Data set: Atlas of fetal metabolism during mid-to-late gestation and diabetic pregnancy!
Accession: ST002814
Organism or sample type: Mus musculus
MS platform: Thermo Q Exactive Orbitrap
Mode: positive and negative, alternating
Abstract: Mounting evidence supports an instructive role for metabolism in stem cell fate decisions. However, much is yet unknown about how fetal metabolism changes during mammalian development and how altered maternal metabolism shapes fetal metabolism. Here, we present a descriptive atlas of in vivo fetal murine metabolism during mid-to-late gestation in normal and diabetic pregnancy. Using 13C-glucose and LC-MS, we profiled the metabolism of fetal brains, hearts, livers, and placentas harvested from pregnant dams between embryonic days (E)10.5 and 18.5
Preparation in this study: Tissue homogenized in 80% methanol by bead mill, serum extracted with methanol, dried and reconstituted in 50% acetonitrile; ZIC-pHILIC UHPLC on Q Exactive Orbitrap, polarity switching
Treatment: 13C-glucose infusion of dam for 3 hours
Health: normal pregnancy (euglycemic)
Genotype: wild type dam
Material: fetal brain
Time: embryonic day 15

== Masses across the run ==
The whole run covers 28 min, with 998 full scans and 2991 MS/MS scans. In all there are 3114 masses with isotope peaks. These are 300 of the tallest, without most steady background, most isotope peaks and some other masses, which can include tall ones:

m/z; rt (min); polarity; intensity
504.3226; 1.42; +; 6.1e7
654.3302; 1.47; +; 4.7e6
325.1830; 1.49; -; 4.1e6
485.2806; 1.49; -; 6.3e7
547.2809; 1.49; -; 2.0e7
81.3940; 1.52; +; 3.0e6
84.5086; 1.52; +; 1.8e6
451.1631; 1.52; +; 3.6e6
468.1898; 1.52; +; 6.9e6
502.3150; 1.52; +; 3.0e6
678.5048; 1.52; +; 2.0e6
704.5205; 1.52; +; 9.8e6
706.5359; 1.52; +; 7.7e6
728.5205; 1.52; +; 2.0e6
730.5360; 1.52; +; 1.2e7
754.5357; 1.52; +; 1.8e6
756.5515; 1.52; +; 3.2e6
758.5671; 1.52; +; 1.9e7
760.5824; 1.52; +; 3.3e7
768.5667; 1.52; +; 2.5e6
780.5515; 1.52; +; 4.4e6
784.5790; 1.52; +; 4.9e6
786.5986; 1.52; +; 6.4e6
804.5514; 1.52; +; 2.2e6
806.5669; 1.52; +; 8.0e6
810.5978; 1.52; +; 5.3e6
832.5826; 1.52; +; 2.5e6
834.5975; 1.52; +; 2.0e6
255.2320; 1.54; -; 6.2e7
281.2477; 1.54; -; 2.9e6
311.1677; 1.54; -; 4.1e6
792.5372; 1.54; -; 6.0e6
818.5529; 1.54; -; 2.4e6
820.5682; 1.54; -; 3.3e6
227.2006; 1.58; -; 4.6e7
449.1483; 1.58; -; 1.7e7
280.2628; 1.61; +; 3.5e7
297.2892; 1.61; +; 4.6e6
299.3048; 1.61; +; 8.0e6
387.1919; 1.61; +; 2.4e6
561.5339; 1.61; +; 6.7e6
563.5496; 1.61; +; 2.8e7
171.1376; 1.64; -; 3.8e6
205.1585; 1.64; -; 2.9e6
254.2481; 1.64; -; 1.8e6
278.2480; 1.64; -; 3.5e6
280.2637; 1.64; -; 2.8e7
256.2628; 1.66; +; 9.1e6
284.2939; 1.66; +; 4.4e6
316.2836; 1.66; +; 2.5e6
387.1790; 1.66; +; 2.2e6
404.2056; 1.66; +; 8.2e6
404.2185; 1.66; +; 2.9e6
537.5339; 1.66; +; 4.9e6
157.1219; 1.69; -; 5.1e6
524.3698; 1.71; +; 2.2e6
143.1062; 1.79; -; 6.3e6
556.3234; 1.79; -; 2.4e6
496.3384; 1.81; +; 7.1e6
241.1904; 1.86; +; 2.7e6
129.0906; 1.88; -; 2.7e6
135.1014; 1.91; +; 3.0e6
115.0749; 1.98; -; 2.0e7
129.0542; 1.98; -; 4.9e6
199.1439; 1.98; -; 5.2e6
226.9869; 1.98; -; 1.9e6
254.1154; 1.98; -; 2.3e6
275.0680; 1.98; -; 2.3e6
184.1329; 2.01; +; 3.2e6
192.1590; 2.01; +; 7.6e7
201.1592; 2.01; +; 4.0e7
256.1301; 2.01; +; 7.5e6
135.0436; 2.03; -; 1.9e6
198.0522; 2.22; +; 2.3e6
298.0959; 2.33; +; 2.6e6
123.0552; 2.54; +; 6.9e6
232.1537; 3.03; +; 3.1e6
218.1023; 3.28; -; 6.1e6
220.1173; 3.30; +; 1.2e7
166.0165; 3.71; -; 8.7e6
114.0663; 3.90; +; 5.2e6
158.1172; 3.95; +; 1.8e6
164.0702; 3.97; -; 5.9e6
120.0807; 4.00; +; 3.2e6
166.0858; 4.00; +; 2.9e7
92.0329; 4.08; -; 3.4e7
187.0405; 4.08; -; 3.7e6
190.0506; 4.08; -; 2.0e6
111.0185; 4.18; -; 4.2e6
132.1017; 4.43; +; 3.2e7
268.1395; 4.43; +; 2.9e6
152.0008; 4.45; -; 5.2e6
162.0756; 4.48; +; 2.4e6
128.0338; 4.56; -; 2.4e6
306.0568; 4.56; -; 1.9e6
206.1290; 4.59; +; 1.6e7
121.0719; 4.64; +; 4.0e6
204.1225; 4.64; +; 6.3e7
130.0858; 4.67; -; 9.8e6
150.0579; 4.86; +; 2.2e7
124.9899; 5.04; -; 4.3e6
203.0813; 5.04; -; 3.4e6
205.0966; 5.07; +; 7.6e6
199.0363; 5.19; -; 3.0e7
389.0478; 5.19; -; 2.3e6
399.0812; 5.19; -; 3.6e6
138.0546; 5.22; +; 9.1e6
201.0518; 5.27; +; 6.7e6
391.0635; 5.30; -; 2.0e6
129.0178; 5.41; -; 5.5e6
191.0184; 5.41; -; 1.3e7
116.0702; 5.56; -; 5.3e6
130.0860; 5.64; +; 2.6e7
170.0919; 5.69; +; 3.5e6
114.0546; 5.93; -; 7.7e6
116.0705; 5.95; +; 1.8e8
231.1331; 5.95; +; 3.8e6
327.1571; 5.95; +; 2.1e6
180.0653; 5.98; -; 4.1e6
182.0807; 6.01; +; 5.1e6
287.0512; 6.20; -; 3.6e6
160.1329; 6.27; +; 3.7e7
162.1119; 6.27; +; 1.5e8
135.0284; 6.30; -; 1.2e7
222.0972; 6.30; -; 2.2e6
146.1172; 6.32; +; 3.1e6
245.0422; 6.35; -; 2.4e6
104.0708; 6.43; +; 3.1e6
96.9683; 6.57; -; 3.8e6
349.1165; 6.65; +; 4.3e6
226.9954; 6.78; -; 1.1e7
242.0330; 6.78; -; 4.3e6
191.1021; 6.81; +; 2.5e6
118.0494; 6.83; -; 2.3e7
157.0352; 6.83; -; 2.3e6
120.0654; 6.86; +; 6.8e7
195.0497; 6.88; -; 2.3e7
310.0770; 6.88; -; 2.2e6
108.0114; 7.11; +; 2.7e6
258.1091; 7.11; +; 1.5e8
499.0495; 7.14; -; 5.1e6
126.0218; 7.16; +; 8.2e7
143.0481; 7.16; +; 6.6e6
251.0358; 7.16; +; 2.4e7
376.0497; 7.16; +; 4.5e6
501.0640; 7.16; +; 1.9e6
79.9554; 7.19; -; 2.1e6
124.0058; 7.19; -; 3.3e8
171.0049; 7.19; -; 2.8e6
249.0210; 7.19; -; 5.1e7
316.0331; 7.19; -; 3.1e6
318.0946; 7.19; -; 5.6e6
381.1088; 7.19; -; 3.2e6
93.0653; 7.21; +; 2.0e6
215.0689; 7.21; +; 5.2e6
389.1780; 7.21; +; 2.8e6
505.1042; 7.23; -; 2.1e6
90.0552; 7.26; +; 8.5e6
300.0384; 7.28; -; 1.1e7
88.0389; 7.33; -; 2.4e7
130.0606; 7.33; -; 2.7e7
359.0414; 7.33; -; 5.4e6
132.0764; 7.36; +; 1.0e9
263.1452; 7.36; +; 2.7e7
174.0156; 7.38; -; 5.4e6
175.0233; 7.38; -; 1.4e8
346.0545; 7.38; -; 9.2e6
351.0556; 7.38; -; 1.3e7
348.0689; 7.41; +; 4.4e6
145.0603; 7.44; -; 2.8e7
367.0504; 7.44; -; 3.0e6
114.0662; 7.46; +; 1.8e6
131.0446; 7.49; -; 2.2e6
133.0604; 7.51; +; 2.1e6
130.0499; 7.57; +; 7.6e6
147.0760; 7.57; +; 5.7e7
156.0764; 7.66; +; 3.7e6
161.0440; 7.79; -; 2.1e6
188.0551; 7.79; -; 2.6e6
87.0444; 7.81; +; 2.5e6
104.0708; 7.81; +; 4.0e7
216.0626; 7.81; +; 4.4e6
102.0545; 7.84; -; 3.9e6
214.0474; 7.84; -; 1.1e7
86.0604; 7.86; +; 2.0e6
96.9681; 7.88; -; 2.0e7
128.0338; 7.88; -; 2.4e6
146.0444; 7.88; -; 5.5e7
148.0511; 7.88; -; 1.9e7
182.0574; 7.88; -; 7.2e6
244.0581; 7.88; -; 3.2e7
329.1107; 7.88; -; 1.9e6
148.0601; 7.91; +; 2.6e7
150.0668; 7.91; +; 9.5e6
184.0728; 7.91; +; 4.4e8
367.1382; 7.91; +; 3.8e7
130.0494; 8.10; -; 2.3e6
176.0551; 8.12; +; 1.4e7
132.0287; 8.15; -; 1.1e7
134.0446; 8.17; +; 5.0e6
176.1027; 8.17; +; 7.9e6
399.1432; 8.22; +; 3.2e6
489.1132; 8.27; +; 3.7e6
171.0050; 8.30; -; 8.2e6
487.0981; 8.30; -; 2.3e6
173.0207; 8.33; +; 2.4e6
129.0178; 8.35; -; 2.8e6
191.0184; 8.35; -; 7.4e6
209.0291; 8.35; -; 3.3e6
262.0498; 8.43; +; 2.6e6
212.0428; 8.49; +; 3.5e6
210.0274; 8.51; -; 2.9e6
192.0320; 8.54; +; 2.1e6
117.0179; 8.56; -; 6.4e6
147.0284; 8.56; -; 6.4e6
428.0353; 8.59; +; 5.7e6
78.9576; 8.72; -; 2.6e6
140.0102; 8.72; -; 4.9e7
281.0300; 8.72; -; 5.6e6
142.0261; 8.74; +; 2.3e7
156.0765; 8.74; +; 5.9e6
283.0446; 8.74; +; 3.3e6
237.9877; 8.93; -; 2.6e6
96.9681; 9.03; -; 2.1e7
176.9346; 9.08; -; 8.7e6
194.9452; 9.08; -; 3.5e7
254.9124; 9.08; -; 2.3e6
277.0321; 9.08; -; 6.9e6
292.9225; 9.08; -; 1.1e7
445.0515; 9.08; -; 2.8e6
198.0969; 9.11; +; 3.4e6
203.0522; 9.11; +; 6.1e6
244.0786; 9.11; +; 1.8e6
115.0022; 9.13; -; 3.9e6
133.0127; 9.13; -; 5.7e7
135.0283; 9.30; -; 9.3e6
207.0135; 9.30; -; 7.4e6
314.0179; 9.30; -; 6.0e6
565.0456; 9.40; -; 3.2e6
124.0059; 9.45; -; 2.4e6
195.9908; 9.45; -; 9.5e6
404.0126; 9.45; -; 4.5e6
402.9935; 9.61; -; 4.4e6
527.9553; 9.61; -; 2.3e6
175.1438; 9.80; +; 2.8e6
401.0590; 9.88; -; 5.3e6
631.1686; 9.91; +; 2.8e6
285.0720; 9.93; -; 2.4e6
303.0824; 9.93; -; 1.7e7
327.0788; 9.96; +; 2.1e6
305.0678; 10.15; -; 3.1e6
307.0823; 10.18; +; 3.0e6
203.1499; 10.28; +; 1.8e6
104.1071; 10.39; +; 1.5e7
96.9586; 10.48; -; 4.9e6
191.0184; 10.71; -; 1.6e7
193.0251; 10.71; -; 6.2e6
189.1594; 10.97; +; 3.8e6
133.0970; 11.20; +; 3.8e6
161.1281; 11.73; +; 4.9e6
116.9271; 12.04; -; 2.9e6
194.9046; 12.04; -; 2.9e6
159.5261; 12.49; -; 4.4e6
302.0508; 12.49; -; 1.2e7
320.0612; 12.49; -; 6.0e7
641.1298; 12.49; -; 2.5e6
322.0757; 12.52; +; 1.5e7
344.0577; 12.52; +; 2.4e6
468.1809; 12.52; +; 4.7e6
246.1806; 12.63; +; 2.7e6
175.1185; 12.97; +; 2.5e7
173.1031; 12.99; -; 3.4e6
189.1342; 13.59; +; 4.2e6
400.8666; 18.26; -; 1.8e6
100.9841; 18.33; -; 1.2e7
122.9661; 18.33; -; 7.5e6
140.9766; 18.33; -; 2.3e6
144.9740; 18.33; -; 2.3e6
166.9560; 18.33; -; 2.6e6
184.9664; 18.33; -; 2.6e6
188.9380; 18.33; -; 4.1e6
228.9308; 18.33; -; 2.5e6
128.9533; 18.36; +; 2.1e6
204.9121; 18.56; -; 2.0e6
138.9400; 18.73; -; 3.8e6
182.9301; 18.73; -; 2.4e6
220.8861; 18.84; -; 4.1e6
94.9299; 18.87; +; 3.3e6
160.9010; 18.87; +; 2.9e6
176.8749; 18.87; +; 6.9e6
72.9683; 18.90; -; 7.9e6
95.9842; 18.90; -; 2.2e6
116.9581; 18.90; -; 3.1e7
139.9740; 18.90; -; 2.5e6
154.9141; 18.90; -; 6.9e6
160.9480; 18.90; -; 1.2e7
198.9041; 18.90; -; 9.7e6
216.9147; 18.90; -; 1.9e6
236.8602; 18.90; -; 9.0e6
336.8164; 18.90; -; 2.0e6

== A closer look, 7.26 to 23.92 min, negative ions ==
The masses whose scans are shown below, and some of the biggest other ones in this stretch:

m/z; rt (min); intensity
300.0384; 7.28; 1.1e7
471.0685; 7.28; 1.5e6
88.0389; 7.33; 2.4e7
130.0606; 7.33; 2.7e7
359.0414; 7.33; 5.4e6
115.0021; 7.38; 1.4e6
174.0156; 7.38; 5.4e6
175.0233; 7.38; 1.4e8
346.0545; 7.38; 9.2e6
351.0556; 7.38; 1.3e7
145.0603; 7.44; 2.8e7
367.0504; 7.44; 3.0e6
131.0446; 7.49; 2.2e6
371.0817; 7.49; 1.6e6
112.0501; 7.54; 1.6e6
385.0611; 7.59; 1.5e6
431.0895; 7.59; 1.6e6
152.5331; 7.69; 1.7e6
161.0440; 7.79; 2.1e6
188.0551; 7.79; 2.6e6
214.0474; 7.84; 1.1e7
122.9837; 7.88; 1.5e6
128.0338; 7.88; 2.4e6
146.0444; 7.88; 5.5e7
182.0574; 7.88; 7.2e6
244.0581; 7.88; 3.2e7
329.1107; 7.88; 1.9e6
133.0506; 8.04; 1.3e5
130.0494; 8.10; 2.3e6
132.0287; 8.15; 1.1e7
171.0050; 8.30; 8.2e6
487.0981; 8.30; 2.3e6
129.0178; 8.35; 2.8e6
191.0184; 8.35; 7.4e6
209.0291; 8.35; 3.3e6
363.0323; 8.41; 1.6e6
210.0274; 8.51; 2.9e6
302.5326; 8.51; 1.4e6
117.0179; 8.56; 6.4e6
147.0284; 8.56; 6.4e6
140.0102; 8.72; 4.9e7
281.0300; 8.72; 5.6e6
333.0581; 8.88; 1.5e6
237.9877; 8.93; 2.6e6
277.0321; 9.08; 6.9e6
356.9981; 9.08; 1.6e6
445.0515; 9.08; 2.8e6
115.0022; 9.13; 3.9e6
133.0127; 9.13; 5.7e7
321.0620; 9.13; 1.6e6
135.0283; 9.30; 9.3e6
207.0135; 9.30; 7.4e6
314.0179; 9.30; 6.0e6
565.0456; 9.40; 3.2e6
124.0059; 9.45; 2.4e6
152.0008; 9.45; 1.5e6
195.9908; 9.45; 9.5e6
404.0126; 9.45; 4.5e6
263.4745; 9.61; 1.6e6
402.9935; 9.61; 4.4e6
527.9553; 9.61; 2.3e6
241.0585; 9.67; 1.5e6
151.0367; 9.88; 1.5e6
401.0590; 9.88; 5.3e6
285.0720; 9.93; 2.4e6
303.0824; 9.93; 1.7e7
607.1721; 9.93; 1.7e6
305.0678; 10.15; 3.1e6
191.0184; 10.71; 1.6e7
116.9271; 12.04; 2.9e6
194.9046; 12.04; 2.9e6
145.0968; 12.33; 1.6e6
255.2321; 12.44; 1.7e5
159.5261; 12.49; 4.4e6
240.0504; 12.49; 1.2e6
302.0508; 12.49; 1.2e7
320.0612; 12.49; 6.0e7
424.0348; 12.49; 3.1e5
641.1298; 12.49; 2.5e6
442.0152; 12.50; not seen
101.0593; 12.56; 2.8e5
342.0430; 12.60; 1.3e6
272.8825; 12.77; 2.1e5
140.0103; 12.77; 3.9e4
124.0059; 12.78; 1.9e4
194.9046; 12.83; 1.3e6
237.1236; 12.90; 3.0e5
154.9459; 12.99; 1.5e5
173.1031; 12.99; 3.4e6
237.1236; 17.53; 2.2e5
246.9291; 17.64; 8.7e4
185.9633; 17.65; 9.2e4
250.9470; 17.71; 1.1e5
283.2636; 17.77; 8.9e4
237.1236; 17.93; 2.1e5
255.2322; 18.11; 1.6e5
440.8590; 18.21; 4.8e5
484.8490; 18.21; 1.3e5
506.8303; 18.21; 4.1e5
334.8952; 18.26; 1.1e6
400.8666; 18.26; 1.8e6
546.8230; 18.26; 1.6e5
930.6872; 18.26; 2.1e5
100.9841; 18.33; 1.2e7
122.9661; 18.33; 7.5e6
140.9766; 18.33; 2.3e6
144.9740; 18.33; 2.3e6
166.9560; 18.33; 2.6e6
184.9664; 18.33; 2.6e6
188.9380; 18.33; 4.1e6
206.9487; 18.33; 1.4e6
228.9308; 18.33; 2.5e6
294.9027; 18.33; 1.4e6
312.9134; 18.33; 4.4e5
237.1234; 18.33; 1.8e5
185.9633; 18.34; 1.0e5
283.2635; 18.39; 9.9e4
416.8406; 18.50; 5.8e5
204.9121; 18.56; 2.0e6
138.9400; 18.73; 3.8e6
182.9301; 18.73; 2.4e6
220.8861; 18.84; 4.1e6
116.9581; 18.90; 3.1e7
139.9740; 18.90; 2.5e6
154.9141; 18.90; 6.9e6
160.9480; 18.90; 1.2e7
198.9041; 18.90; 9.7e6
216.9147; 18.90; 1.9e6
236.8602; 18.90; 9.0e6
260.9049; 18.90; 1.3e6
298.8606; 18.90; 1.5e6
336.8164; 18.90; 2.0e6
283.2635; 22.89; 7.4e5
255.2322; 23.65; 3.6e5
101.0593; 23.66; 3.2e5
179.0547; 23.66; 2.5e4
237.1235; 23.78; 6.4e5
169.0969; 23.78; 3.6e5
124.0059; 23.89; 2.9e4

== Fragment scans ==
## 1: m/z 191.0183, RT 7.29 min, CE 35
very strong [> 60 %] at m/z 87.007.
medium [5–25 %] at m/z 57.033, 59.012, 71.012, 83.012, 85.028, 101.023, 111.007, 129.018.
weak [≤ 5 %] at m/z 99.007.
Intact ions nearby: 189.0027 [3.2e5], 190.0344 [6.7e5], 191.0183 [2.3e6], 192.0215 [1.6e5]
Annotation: Ion formula C6H7O7-; adduct and structure open. Much of the strong signal is not assigned to this ion.

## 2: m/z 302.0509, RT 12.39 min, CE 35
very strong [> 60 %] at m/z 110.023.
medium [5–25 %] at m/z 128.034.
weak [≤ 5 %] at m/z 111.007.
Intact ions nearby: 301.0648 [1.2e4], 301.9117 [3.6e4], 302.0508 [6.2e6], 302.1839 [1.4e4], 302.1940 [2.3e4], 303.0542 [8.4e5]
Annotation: Ion formula C11H12NO9-; adduct and structure open. This ion alone may not settle the call.

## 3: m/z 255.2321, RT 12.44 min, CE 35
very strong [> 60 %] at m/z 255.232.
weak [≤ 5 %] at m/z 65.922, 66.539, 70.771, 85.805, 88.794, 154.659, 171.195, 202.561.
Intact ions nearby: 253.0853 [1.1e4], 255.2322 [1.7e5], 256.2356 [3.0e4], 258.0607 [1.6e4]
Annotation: Best ion formula, uncertain: C16H31O2-. This scan alone may not settle the call.

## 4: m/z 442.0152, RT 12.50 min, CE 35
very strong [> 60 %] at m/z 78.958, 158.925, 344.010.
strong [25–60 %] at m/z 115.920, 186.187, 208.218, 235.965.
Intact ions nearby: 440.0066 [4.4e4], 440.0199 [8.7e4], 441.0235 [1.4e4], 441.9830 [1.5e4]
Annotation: Ion formula C10H14N5O11P2-; adduct and structure open. Much of the strong signal is not assigned to this ion.

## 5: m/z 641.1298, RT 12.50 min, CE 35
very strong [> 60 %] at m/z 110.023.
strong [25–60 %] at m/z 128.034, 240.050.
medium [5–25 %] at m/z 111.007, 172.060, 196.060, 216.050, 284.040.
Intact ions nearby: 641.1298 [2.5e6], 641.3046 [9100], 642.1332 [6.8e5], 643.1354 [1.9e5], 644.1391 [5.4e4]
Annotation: Ion formula C22H29N2O20-; adduct and structure open. This ion alone may not settle the call.

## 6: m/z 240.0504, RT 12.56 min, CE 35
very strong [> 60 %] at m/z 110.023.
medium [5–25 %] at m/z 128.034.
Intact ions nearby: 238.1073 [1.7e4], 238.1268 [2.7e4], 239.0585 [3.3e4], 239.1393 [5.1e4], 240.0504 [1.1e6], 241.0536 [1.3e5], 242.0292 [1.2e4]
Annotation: Elutes with scan 5, whose fragments include this mass, so it may be a piece broken off in the ion source. Without that clue: Ion formula C10H10NO6-; adduct and structure open. This scan alone may not settle the call.

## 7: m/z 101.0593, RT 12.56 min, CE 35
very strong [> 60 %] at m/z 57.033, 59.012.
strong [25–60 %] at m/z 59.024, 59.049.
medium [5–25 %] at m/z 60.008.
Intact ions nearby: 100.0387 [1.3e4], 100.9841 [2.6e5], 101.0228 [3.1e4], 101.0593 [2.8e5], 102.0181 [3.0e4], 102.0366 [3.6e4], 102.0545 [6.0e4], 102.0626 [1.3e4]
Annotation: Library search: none. No formula scored well. Neutral losses: C3H6 to 59.012. The spectrum may be mixed.

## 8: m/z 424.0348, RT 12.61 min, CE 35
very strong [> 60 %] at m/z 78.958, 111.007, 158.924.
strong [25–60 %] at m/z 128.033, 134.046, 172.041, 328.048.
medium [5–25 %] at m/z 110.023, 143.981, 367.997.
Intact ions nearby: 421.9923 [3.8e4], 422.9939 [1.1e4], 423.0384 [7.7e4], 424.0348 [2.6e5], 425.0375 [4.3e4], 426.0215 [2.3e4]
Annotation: Likely inorganic or metal-containing ion. This scan alone may not settle the call.

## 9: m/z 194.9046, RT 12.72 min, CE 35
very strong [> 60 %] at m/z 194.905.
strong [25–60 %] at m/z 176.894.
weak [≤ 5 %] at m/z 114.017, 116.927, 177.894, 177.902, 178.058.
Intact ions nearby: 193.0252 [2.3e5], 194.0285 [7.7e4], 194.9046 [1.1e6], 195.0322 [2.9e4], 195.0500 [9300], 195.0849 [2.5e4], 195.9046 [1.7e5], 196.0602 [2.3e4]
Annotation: Likely inorganic or metal-containing ion.

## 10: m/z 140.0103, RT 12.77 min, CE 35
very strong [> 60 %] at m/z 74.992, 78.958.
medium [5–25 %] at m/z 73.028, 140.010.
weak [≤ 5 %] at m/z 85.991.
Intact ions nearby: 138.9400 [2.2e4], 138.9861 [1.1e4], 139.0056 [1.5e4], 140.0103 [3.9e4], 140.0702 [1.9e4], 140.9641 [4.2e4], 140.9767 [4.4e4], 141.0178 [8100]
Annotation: Best ion formula, uncertain: C4H2N3O3-. Possibly formed in the source. Much of the strong signal is not assigned to this ion.

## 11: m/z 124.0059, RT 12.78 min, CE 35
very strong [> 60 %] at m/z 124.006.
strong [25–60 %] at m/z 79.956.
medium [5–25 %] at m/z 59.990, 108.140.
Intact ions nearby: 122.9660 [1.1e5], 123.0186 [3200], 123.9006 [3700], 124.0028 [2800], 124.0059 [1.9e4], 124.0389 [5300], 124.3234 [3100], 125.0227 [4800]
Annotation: Likely inorganic or metal-containing ion. This scan alone may not settle the call.

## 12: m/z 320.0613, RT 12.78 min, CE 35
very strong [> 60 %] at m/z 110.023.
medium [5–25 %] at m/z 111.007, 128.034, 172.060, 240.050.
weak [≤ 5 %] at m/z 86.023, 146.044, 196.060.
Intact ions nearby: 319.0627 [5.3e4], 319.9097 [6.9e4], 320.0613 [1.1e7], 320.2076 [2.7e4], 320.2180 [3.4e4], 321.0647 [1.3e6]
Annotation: Best ion formula, uncertain: C11H14NO10-. This ion alone may not settle the call.

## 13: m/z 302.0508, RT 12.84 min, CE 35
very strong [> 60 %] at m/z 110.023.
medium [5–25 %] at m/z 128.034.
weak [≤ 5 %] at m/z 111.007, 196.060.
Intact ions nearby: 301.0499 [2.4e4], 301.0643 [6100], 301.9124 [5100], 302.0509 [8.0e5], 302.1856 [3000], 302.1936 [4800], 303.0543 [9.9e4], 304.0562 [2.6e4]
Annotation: Ion formula C11H12NO9-; adduct and structure open. This ion alone may not settle the call.

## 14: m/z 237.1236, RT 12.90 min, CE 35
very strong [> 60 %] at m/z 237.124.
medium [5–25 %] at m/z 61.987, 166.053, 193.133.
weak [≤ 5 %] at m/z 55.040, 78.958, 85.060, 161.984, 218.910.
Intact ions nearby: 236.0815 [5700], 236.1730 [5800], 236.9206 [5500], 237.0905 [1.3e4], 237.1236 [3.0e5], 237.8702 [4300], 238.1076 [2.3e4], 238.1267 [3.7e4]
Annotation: Best ion formula, uncertain: C12H17N2O3-. This scan alone may not settle the call.

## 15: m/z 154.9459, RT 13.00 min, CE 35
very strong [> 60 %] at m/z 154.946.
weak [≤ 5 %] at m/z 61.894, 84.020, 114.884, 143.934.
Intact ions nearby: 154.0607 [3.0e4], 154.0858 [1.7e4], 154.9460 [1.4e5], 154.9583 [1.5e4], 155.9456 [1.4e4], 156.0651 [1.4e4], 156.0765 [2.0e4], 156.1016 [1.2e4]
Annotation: Likely inorganic or metal-containing ion.

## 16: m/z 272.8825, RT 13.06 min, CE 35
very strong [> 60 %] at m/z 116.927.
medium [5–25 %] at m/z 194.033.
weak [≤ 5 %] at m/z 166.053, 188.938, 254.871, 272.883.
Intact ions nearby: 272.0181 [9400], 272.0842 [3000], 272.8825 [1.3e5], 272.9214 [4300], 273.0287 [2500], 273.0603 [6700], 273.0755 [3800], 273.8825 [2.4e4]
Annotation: Likely inorganic or metal-containing ion.

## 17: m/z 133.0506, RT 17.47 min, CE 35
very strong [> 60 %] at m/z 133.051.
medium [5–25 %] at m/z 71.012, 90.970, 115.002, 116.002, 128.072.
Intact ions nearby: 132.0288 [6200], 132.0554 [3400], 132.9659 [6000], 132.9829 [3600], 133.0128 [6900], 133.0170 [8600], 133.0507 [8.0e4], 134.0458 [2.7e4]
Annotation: Best ion formula, uncertain: C5H9O4-.

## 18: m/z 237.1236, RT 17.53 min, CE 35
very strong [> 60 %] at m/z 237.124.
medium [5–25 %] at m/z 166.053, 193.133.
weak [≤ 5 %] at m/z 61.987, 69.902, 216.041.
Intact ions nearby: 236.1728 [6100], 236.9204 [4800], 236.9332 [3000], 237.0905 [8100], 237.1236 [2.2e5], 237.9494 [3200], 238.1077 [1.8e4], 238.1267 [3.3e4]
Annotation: Best ion formula, uncertain: C12H17N2O3-. This scan alone may not settle the call.

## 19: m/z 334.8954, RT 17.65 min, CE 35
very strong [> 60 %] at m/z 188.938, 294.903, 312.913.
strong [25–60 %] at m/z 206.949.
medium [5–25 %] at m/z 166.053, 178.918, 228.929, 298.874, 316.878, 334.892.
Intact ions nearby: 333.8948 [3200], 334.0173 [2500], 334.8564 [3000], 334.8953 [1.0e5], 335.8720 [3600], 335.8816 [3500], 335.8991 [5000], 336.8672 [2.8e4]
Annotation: Likely inorganic or metal-containing ion.

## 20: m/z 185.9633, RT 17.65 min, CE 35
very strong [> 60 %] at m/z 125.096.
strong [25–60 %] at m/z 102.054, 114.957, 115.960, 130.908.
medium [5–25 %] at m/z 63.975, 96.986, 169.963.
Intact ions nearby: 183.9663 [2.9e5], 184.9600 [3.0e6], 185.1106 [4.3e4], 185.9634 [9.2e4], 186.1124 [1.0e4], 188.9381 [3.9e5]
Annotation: Likely inorganic or metal-containing ion. This scan alone may not settle the call.

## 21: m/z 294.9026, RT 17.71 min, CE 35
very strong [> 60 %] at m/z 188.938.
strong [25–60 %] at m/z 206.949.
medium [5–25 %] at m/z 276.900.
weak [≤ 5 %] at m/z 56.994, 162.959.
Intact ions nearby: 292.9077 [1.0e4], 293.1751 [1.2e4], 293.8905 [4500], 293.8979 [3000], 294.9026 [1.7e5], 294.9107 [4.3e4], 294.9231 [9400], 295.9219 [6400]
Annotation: Likely inorganic or metal-containing ion.

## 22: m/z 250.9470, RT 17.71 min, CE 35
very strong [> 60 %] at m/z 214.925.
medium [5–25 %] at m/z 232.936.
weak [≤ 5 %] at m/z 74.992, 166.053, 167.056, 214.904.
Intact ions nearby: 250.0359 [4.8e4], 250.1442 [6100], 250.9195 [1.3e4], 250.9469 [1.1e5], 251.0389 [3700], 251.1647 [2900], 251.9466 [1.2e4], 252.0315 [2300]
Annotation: Likely inorganic or metal-containing ion.

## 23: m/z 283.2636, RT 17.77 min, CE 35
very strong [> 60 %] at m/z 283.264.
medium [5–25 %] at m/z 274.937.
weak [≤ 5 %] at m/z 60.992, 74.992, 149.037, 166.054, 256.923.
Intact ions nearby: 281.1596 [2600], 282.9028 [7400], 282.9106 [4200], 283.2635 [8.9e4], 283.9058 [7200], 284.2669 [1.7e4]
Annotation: Best ion formula, uncertain: C18H35O2-.

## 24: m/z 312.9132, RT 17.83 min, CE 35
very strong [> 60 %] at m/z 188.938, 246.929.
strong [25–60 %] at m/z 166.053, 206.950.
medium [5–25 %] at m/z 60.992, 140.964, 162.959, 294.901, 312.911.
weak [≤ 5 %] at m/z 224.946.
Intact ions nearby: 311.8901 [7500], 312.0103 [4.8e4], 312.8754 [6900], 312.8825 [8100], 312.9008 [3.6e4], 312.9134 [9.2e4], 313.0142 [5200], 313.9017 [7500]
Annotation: Likely inorganic or metal-containing ion.

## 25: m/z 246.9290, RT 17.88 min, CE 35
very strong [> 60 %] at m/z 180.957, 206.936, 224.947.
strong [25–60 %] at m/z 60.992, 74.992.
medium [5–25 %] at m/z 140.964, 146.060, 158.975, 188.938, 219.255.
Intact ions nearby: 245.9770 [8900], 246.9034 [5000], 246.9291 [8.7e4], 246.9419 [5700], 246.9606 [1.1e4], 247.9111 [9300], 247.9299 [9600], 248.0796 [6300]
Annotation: Likely inorganic or metal-containing ion.

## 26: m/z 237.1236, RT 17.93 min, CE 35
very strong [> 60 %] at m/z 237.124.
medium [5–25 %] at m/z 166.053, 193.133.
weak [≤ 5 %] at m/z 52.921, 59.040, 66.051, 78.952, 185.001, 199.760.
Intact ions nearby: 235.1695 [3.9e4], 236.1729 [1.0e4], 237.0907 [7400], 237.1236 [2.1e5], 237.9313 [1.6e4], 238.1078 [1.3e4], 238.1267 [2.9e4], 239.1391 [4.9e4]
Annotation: Best ion formula, uncertain: C12H17N2O3-. This scan alone may not settle the call.

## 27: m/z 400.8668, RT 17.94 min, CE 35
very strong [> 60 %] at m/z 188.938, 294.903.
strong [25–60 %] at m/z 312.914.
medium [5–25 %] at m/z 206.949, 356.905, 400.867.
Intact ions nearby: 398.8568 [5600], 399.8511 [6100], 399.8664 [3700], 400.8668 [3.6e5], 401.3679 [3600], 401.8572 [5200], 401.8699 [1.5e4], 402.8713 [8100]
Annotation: Likely inorganic or metal-containing ion.

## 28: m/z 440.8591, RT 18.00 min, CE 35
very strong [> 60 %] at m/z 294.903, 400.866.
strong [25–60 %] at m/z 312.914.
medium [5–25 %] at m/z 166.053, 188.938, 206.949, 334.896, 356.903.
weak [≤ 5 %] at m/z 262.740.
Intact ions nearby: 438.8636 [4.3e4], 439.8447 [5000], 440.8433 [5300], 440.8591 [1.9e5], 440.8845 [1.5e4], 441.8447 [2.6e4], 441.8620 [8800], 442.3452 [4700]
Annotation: Likely inorganic or metal-containing ion.

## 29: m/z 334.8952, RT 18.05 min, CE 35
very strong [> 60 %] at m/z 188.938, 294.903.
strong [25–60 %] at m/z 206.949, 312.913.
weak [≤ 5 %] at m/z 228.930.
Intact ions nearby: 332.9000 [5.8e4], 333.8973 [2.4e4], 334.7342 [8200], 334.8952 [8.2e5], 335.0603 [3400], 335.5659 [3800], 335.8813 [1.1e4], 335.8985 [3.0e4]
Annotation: Likely inorganic or metal-containing ion.

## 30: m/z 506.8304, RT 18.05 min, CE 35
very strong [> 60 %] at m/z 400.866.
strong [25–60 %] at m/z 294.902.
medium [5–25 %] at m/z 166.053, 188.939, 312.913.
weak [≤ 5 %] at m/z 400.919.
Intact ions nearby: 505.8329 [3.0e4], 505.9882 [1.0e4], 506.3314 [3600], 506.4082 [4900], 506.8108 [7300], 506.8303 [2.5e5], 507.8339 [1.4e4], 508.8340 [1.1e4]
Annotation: Likely inorganic or metal-containing ion.

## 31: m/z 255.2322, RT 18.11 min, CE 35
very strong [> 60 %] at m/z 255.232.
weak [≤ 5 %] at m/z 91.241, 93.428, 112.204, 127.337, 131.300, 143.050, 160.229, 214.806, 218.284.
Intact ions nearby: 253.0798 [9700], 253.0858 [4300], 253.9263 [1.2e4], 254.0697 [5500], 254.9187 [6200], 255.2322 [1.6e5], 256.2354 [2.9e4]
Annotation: Ion formula C16H31O2-; adduct and structure open. This scan alone may not settle the call.

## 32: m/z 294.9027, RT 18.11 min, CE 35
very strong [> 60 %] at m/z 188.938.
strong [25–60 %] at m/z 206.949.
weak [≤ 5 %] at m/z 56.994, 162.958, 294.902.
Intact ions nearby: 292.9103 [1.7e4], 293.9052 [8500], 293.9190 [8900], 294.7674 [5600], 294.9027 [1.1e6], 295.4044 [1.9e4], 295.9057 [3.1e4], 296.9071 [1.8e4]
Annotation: Likely inorganic or metal-containing ion.

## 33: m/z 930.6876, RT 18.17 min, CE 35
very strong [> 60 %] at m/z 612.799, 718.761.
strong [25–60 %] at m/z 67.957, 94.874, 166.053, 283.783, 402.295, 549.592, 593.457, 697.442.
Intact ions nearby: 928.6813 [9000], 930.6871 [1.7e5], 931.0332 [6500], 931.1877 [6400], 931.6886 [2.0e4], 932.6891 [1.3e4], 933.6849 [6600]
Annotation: Best ion formula, uncertain: C51H96NO13-. This scan alone may not settle the call. Much of the strong signal is not assigned to this ion.

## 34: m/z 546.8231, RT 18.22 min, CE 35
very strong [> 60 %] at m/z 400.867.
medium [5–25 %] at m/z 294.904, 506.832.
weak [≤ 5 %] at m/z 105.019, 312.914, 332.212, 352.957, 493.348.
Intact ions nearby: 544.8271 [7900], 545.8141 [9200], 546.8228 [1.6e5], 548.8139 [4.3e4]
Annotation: Likely inorganic or metal-containing ion.

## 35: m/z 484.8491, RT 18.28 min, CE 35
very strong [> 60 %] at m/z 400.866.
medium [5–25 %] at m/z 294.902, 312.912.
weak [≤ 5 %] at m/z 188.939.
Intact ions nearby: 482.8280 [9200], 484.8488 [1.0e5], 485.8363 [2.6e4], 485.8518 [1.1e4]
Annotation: Likely inorganic or metal-containing ion.

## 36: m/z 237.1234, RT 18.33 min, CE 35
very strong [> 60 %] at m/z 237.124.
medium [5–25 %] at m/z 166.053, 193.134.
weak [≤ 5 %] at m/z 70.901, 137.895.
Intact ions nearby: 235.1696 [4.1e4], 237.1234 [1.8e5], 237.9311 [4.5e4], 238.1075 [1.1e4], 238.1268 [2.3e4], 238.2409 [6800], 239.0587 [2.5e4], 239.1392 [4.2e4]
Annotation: Best ion formula, uncertain: C12H17N2O3-. This scan alone may not settle the call.

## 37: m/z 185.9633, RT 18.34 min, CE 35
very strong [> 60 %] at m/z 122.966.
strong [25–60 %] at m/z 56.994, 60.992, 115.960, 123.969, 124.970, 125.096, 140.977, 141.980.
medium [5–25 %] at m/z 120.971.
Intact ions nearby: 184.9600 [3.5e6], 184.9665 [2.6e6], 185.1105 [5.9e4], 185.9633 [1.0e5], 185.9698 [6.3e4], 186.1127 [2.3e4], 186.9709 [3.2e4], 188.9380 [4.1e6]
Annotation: Likely inorganic or metal-containing ion.

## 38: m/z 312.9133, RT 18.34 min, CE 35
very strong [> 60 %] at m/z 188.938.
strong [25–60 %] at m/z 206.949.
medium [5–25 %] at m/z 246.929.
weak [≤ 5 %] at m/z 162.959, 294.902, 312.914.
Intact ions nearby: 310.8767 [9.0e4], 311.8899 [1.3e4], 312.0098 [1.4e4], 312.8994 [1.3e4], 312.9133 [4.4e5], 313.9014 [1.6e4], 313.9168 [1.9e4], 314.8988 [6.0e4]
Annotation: Likely inorganic or metal-containing ion.

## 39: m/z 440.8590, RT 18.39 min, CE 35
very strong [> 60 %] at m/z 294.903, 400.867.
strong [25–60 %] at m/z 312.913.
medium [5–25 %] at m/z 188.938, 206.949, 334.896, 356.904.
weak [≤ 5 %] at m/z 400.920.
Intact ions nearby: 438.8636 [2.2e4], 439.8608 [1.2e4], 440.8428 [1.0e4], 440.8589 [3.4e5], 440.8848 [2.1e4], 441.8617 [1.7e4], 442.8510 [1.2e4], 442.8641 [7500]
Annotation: Likely inorganic or metal-containing ion.

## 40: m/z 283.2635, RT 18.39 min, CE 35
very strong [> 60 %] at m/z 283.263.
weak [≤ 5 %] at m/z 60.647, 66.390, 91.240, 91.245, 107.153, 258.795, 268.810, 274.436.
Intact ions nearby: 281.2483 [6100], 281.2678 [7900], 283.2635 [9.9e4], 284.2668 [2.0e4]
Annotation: Ion formula C18H35O2-; adduct and structure open. This scan alone may not settle the call.

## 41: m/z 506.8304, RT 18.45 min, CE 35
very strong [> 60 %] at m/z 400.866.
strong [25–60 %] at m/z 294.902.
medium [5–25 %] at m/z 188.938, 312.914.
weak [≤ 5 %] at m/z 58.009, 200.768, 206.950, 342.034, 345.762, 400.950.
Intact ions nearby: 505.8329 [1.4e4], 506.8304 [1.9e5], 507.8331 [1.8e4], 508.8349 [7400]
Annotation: Likely inorganic or metal-containing ion.

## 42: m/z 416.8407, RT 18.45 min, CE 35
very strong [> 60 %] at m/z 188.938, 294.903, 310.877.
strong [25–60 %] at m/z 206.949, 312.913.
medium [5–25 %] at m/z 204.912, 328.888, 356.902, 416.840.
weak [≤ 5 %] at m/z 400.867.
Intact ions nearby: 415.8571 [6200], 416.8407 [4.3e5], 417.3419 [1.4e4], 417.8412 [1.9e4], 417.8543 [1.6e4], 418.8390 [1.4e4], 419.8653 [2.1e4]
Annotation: Likely inorganic or metal-containing ion.

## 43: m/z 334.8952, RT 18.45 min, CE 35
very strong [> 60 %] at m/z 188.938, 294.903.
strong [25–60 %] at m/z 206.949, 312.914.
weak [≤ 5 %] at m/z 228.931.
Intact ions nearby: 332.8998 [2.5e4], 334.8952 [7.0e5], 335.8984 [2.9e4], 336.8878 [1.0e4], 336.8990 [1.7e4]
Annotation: Likely inorganic or metal-containing ion.

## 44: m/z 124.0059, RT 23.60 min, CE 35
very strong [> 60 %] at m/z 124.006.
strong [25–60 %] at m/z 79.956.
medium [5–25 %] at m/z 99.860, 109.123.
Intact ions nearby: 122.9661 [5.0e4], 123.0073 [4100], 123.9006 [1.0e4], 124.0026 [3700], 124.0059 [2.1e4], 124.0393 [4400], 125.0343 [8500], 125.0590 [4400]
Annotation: Likely inorganic or metal-containing ion. This scan alone may not settle the call. The spectrum may be mixed.

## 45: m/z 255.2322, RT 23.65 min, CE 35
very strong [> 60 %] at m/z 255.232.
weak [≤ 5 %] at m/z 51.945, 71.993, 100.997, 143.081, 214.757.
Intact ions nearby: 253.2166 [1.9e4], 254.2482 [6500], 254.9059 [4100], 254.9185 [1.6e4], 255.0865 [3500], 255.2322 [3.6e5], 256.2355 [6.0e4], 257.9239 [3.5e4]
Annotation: Best ion formula, uncertain: C16H31O2-.

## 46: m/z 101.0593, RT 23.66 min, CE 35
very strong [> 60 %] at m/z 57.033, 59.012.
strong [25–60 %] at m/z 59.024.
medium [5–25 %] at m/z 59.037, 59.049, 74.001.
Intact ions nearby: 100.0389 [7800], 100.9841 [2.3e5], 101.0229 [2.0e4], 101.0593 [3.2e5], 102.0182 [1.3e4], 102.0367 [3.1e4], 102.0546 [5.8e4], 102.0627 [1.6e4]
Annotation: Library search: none. No formula scored well. Neutral losses: C2H2O to 59.049, C3H6 to 59.012.

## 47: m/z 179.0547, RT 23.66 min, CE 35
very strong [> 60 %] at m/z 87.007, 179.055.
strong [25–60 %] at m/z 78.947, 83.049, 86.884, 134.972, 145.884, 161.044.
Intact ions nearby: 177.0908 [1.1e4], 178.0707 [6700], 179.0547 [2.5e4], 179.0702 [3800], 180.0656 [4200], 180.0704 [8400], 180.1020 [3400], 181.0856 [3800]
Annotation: Ion formula C6H11O6-; adduct and structure open. This scan alone may not settle the call.

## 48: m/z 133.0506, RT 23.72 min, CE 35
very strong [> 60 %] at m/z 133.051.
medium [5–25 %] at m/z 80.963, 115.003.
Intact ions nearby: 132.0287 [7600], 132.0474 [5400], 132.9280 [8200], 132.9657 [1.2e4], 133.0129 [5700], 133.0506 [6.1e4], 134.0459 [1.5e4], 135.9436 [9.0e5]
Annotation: Best ion formula, uncertain: C5H9O4-. This scan alone may not settle the call.

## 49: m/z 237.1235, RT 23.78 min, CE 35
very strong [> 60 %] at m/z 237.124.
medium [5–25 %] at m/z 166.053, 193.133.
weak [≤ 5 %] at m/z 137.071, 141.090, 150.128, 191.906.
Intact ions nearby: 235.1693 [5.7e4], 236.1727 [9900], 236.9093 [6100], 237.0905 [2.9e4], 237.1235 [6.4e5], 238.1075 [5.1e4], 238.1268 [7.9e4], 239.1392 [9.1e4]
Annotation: Best ion formula, uncertain: C12H17N2O3-.

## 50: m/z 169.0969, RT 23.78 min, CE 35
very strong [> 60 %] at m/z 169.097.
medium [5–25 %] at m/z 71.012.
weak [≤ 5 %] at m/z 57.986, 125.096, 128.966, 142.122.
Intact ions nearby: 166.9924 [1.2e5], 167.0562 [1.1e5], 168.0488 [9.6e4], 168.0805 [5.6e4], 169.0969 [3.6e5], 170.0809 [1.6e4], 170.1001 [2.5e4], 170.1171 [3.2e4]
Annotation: Ion formula C8H13N2O2-; adduct and structure open. This scan alone may not settle the call.

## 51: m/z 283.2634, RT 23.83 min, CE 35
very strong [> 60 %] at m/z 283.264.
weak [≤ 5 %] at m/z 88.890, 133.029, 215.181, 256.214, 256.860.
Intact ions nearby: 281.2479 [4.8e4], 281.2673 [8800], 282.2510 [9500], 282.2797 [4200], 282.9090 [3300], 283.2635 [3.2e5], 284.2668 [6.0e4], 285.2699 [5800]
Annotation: Best ion formula, uncertain: C18H35O2-.

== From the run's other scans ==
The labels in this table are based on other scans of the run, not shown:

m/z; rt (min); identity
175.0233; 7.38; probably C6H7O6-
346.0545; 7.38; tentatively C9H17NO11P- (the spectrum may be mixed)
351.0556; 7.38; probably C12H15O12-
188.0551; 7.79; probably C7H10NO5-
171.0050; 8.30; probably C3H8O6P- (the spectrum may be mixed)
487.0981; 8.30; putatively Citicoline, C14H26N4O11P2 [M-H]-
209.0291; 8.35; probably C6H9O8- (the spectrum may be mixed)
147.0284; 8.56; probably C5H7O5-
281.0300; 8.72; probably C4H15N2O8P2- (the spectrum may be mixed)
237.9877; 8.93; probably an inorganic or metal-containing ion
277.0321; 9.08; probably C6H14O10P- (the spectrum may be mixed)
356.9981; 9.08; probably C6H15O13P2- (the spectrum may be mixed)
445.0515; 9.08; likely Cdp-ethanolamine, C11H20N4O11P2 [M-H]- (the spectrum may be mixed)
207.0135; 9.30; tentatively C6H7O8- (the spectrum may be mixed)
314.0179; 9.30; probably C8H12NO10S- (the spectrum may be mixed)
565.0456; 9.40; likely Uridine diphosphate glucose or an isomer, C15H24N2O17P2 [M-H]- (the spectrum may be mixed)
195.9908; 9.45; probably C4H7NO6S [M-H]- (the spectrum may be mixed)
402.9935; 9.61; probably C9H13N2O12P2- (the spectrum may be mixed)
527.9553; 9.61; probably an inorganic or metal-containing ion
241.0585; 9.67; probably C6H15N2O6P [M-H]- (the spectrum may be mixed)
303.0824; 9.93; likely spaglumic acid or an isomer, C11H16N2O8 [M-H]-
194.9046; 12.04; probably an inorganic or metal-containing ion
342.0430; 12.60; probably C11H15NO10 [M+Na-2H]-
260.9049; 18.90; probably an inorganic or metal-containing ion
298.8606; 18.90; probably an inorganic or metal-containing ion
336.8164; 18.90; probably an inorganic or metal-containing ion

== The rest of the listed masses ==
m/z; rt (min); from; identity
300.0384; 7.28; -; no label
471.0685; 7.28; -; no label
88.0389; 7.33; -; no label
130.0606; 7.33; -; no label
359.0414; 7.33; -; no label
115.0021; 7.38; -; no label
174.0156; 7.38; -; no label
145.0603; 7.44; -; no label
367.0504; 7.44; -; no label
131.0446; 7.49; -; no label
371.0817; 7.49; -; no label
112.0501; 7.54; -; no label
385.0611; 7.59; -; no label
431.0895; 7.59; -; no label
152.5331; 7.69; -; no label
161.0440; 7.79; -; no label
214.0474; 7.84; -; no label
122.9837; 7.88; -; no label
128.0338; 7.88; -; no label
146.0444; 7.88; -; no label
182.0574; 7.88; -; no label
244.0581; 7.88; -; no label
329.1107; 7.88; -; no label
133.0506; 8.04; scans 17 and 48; tentatively C5H9O4-
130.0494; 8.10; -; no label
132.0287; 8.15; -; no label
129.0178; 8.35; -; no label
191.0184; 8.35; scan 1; probably C6H7O7- (the spectrum may be mixed)
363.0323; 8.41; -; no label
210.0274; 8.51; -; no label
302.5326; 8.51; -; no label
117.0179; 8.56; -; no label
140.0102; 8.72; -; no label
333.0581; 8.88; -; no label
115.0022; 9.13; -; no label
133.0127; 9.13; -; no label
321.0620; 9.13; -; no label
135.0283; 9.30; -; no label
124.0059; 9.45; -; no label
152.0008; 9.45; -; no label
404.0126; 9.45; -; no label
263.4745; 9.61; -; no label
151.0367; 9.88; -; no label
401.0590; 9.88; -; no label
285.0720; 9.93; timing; probably [M-H-H2O]- of the molecule that gives 303.0824 (likely spaglumic acid or an isomer)
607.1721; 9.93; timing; probably [2M-H]- of the molecule that gives 303.0824 (likely spaglumic acid or an isomer)
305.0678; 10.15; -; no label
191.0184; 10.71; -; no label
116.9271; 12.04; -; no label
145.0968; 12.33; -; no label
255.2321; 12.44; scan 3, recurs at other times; tentatively C16H31O2- (perhaps background, or a peak's tail)
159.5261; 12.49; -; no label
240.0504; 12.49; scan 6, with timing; C10H10NO6-, probably an in-source fragment of the molecule that gives 641.1298 (C22H29N2O20-)
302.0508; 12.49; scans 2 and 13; probably C11H12NO9-
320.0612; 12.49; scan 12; tentatively C11H14NO10-
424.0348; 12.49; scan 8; probably an inorganic or metal-containing ion
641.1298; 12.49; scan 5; probably C22H29N2O20-
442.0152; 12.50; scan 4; probably C10H14N5O11P2- (the spectrum may be mixed) (not in the survey scan, so doubtful)
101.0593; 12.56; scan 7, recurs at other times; no label (perhaps background, or a peak's tail)
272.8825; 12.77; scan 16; probably an inorganic or metal-containing ion
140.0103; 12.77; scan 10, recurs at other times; tentatively C4H2N3O3- (the spectrum may be mixed) (perhaps background, or a peak's tail)
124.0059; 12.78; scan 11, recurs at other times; probably an inorganic or metal-containing ion (perhaps background, or a peak's tail)
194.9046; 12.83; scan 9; probably an inorganic or metal-containing ion
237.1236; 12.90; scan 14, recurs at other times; tentatively C12H17N2O3- (perhaps background, or a peak's tail)
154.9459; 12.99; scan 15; probably an inorganic or metal-containing ion
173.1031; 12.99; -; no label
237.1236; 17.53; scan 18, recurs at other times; tentatively C12H17N2O3- (perhaps background, or a peak's tail)
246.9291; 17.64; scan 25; probably an inorganic or metal-containing ion
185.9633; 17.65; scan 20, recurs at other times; probably an inorganic or metal-containing ion (perhaps background, or a peak's tail)
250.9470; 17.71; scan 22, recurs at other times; probably an inorganic or metal-containing ion (perhaps background, or a peak's tail)
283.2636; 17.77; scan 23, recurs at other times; tentatively C18H35O2- (perhaps background, or a peak's tail)
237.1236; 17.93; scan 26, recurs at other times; tentatively C12H17N2O3- (perhaps background, or a peak's tail)
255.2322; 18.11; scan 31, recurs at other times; probably C16H31O2- (perhaps background, or a peak's tail)
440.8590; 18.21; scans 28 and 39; probably an inorganic or metal-containing ion
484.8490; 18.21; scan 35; probably an inorganic or metal-containing ion
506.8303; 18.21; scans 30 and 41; probably an inorganic or metal-containing ion
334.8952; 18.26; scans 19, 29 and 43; probably an inorganic or metal-containing ion
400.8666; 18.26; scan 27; probably an inorganic or metal-containing ion
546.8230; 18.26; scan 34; probably an inorganic or metal-containing ion
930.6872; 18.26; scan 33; tentatively C51H96NO13- (the spectrum may be mixed)
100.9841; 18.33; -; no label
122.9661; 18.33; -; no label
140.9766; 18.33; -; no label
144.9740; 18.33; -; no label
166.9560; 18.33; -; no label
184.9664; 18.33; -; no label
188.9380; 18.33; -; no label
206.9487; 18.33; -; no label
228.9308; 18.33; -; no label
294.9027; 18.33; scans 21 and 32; probably an inorganic or metal-containing ion
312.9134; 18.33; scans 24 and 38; probably an inorganic or metal-containing ion
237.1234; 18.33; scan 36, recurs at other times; tentatively C12H17N2O3- (perhaps background, or a peak's tail)
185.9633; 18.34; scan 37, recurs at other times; probably an inorganic or metal-containing ion (perhaps background, or a peak's tail)
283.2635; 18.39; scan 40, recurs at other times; probably C18H35O2- (perhaps background, or a peak's tail)
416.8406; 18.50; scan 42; probably an inorganic or metal-containing ion
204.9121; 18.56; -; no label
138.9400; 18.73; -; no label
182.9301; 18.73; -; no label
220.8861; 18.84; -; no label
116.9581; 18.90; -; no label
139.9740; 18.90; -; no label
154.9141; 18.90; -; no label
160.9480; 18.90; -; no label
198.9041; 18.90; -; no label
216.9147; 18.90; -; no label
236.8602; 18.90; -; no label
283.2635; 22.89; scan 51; tentatively C18H35O2-
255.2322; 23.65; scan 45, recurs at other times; tentatively C16H31O2- (perhaps background, or a peak's tail)
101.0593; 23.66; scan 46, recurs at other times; no label (perhaps background, or a peak's tail)
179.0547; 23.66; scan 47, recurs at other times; probably C6H11O6- (perhaps background, or a peak's tail)
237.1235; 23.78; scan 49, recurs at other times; tentatively C12H17N2O3- (perhaps background, or a peak's tail)
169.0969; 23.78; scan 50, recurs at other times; probably C8H13N2O2- (perhaps background, or a peak's tail)
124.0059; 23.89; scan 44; probably an inorganic or metal-containing ion

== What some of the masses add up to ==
- At 9.93 min, 3 masses probably come from one molecule, likely spaglumic acid or an isomer (C11H16N2O8): 303.0824 [M-H]-, 285.0720 [M-H-H2O]- and 607.1721 [2M-H]-.